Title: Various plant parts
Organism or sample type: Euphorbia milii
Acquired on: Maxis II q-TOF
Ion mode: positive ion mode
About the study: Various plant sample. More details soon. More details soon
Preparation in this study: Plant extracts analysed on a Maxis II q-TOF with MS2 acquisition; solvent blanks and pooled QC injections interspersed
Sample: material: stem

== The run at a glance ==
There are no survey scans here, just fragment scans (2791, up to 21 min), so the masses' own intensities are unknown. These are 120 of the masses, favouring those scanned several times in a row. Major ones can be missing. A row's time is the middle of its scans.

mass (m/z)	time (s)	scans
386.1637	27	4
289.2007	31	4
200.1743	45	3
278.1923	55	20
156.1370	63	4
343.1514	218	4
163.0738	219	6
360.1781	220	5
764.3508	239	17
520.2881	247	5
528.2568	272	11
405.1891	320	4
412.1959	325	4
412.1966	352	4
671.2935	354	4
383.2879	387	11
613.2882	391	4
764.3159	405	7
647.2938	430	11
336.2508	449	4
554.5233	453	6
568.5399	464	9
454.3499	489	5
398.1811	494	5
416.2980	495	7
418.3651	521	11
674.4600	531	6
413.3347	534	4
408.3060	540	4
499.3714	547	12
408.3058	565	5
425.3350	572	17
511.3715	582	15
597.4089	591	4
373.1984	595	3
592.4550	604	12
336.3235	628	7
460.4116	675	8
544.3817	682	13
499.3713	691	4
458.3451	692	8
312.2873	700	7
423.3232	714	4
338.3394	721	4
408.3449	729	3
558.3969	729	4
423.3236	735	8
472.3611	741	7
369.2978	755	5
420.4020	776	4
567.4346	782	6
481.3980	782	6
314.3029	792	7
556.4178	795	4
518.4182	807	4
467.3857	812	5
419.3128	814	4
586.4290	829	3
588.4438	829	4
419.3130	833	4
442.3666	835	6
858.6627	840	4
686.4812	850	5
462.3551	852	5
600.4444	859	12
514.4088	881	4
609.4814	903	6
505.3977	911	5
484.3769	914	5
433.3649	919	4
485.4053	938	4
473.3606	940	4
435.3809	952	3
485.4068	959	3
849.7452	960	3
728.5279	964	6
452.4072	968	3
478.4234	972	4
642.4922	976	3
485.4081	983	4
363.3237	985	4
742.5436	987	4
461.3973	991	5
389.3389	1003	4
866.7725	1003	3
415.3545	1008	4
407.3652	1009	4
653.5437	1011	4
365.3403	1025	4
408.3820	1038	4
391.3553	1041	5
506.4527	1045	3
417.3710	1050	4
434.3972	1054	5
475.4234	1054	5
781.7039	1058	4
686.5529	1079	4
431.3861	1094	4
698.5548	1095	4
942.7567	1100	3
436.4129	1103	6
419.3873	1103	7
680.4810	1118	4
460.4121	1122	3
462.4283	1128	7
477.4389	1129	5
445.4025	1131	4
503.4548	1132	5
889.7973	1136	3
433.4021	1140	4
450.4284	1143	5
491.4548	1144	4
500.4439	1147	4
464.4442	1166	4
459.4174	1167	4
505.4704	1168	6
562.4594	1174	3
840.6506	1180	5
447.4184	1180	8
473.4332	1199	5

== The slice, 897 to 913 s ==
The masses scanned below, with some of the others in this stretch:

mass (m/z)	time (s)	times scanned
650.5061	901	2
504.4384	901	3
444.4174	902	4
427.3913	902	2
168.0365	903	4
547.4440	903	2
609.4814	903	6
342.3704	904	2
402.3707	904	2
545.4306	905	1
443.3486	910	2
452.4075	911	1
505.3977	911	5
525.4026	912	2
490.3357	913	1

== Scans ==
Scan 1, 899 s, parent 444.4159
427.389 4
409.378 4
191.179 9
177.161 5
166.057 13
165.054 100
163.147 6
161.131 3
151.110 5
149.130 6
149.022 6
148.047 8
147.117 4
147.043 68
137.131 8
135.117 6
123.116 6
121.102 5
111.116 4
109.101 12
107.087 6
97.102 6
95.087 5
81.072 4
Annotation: The ion is C30H54NO+. A better scan would help confirm this. Much of the strong signal is not assigned to this ion.

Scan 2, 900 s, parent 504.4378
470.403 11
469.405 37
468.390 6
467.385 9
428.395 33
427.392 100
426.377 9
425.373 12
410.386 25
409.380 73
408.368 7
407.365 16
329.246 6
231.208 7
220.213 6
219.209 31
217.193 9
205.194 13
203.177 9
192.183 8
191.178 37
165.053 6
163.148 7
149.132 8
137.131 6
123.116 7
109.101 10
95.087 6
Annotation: Peaks explained: 427.392 C30H51O+, 409.380 C30H49+, 191.178 C14H23+. C32H58NO3+; most likely C32H54O3 as [M+NH4]+. No structure assigned.

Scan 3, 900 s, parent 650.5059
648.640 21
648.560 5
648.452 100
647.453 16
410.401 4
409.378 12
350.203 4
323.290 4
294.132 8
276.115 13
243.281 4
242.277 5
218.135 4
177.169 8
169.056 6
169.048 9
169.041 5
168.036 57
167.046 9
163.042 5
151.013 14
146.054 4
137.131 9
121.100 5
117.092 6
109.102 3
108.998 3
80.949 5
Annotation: Ion formula probably C38H68NO7+. A better scan would help confirm this. Much of the strong signal is not assigned to this ion.

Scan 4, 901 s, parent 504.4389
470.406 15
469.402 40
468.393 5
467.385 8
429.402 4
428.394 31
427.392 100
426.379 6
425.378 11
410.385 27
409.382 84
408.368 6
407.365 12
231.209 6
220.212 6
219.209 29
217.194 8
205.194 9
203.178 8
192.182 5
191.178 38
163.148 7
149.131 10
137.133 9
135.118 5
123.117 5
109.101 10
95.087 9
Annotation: Peaks explained: 469.402 C32H53O2+, 427.392 C30H51O+, 409.382 C30H49+, 191.178 C14H23+. C32H58NO3+; most likely C32H54O3 as [M+NH4]+. No structure assigned.

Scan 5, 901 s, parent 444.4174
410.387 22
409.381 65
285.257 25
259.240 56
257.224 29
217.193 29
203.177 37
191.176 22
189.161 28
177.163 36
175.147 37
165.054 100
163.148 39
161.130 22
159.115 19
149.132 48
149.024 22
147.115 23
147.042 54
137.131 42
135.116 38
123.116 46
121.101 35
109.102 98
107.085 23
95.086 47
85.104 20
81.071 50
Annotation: Mass differences fit H2O + NH3 to 409.381. C30H54NO+; most likely C30H50O as [M+NH4]+. No structure assigned.
Possible structures (probability): 2,3-Oxidosqualene, CC(C)=CCCC(C)=CCCC(C)=CCCC=C(C)CCC=C(C)CCC1OC1(C)C as [M+NH4]+ (0.18) | C=CC(C)(O)CCC=C(C)CCC=C(C)CCC=C(C)CCC=C(C)CCC=C(C)C as [M+NH4]+ (0.04) | 12-hydroxysqualene, CC(C)=CCCC(C)=CCCC(C)=CCC(O)C=C(C)CCC=C(C)CCC=C(C)C as [M+NH4]+ (0.03) | CC(C)=CCCC(C)(O)C1CCC2(C)C1CCC1C3(C)CCC(N)C(C)(C)C3CCC12C as [M+H]+ (0.03) | none of these (0.72)

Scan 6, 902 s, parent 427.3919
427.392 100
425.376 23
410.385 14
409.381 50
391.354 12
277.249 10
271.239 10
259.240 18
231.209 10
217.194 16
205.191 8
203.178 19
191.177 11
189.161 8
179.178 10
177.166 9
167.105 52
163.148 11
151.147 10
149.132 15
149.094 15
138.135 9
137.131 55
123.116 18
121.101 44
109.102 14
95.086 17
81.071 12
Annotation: Fragments: 409.381 C30H49+, 259.240 C19H31+, 203.178 C15H23+, 137.131 C10H17+, 123.116 C9H15+, 121.101 C9H13+. C30H51O+; most likely C30H50O as [M+H]+. No structure assigned.

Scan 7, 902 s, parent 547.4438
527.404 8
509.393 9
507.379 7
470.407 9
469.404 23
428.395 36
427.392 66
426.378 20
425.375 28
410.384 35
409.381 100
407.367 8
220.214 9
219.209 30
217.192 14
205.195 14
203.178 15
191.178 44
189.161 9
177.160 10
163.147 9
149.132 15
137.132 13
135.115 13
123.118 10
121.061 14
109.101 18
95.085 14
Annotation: Fragments with one fitting formula: 123.118 C9H15+. Candidate ion formulas, none certain: C33H59N2O4+ 0.31. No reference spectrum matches.

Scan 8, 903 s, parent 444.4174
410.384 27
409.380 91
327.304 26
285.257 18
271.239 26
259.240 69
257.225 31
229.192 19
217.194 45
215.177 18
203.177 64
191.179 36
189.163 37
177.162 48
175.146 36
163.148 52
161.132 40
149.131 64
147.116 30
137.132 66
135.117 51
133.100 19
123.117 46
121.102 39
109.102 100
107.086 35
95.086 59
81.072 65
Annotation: Assigned product ions: 409.380 C30H49+, 259.240 C19H31+, 137.132 C10H17+, 109.102 C8H13+. C30H54NO+; most likely C30H50O as [M+NH4]+. No structure assigned.
Possible structures (probability): 2,3-Oxidosqualene, CC(C)=CCCC(C)=CCCC(C)=CCCC=C(C)CCC=C(C)CCC1OC1(C)C as [M+NH4]+ (0.18) | C=CC(C)(O)CCC=C(C)CCC=C(C)CCC=C(C)CCC=C(C)CCC=C(C)C as [M+NH4]+ (0.04) | 12-hydroxysqualene, CC(C)=CCCC(C)=CCCC(C)=CCC(O)C=C(C)CCC=C(C)CCC=C(C)C as [M+NH4]+ (0.03) | CC(C)=CCCC(C)(O)C1CCC2(C)C1CCC1C3(C)CCC(N)C(C)(C)C3CCC12C as [M+H]+ (0.03) | none of these (0.72)

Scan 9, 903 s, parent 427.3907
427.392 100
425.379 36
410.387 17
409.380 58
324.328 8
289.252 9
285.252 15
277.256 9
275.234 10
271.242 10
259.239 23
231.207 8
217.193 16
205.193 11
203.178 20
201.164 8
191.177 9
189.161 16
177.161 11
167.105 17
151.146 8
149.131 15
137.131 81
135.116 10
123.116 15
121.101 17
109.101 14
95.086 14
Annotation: Assigned ions: 409.380 C30H49+, 259.239 C19H31+, 203.178 C15H23+, 137.131 C10H17+. The ion is C30H51O+. Class: Prenol lipids.

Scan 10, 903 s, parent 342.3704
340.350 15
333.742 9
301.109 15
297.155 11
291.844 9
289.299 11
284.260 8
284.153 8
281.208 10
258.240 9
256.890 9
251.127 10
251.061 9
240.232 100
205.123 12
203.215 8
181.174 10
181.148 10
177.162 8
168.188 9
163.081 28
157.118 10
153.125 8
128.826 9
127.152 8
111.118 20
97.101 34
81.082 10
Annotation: Fragments with one fitting formula: 111.118 C8H15+, 97.101 C7H13+. Formula: undetermined. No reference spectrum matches.

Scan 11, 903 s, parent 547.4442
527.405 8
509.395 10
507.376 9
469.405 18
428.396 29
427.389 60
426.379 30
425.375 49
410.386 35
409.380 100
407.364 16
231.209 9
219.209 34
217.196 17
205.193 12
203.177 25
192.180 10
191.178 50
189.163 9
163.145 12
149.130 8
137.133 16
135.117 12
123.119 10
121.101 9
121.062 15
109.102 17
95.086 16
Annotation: Fragments with one fitting formula: 137.133 C10H17+, 109.102 C8H13+, 95.086 C7H11+. Candidate ion formulas, none certain: C33H59N2O4+ 0.12. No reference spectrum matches.

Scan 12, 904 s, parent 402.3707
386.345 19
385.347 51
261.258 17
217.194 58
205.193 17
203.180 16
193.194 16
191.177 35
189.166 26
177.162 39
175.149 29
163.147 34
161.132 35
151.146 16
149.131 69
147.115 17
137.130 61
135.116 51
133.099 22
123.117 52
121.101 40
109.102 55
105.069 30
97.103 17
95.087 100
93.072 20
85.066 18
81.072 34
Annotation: Mass differences fit NH3 to 385.347. Fragment formulas: 217.194 C16H25+, 149.131 C11H17+, 95.087 C7H11+. Ion formula probably C27H48NO+.

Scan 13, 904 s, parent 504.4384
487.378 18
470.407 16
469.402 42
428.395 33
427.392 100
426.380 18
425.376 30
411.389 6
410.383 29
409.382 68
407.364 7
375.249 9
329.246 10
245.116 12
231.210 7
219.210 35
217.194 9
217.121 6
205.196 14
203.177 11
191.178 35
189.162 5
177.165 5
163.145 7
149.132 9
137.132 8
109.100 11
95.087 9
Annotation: Assigned ions: 469.402 C32H53O2+, 427.392 C30H51O+, 409.382 C30H49+, 191.178 C14H23+. C32H58NO3+; most likely C32H54O3 as [M+NH4]+. No structure assigned.

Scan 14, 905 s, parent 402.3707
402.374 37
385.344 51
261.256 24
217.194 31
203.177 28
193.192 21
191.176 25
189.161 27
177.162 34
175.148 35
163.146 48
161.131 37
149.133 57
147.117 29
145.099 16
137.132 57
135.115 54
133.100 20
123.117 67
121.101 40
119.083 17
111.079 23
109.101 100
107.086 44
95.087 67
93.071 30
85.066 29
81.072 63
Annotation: Assigned product ions: 109.101 C8H13+, 95.087 C7H11+. The ion is C27H48NO+. Class: Steroids and steroid derivatives.

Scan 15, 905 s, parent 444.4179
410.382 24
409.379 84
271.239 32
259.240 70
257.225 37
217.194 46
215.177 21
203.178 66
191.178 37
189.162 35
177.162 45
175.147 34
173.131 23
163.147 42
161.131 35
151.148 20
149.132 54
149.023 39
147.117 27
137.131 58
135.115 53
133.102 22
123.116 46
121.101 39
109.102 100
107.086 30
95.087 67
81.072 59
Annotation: Fragment formulas: 409.379 C30H49+, 259.240 C19H31+, 109.102 C8H13+, 95.087 C7H11+. C30H54NO+; most likely C30H50O as [M+NH4]+. No structure assigned.
Possible structures (probability): 2,3-Oxidosqualene, CC(C)=CCCC(C)=CCCC(C)=CCCC=C(C)CCC=C(C)CCC1OC1(C)C as [M+NH4]+ (0.18) | C=CC(C)(O)CCC=C(C)CCC=C(C)CCC=C(C)CCC=C(C)CCC=C(C)C as [M+NH4]+ (0.04) | 12-hydroxysqualene, CC(C)=CCCC(C)=CCCC(C)=CCC(O)C=C(C)CCC=C(C)CCC=C(C)C as [M+NH4]+ (0.03) | CC(C)=CCCC(C)(O)C1CCC2(C)C1CCC1C3(C)CCC(N)C(C)(C)C3CCC12C as [M+H]+ (0.03) | none of these (0.72)

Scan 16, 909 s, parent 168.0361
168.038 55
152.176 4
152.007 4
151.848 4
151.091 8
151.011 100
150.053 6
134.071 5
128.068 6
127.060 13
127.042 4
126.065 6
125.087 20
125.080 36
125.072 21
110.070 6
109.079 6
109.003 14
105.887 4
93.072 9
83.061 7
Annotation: Formula: undetermined. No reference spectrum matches.

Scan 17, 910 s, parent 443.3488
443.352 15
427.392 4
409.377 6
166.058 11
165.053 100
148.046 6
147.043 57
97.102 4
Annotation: Assigned ions: 165.053 C9H9O3+, 147.043 C9H7O2+. Ion formula probably C29H47O3+.

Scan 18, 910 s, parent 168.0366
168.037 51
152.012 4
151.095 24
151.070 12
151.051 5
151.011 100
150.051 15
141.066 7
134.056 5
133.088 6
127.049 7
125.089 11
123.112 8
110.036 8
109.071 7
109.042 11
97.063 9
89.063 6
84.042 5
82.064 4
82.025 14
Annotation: Mass differences fit NH3 to 151.011. Candidate ion formulas, none certain: C4H7N3NaO3+ 0.15. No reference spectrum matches.

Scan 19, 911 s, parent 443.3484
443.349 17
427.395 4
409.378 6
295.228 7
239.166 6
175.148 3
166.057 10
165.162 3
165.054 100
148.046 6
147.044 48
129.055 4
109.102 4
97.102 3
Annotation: Assigned product ions: 295.228 C18H31O3+, 239.166 C14H23O3+, 165.054 C9H9O3+, 147.044 C9H7O2+. Ion formula probably C29H47O3+.

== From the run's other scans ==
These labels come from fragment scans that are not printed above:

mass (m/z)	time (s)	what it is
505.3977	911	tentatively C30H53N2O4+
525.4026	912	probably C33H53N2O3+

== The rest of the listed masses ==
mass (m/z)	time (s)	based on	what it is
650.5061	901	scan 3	tentatively C38H68NO7+ (the spectrum may be mixed)
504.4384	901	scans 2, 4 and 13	probably C32H54O3 [M+NH4]+
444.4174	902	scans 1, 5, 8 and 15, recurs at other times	probably C30H50O [M+NH4]+ (perhaps background, or a peak's tail)
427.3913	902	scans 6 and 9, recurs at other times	probably C30H50O [M+H]+ (perhaps background, or a peak's tail)
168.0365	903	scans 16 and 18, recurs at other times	unassigned (perhaps background, or a peak's tail)
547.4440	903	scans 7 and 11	unassigned
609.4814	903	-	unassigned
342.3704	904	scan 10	unassigned
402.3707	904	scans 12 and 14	tentatively C27H48NO+
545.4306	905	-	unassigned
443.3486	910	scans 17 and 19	tentatively C29H47O3+
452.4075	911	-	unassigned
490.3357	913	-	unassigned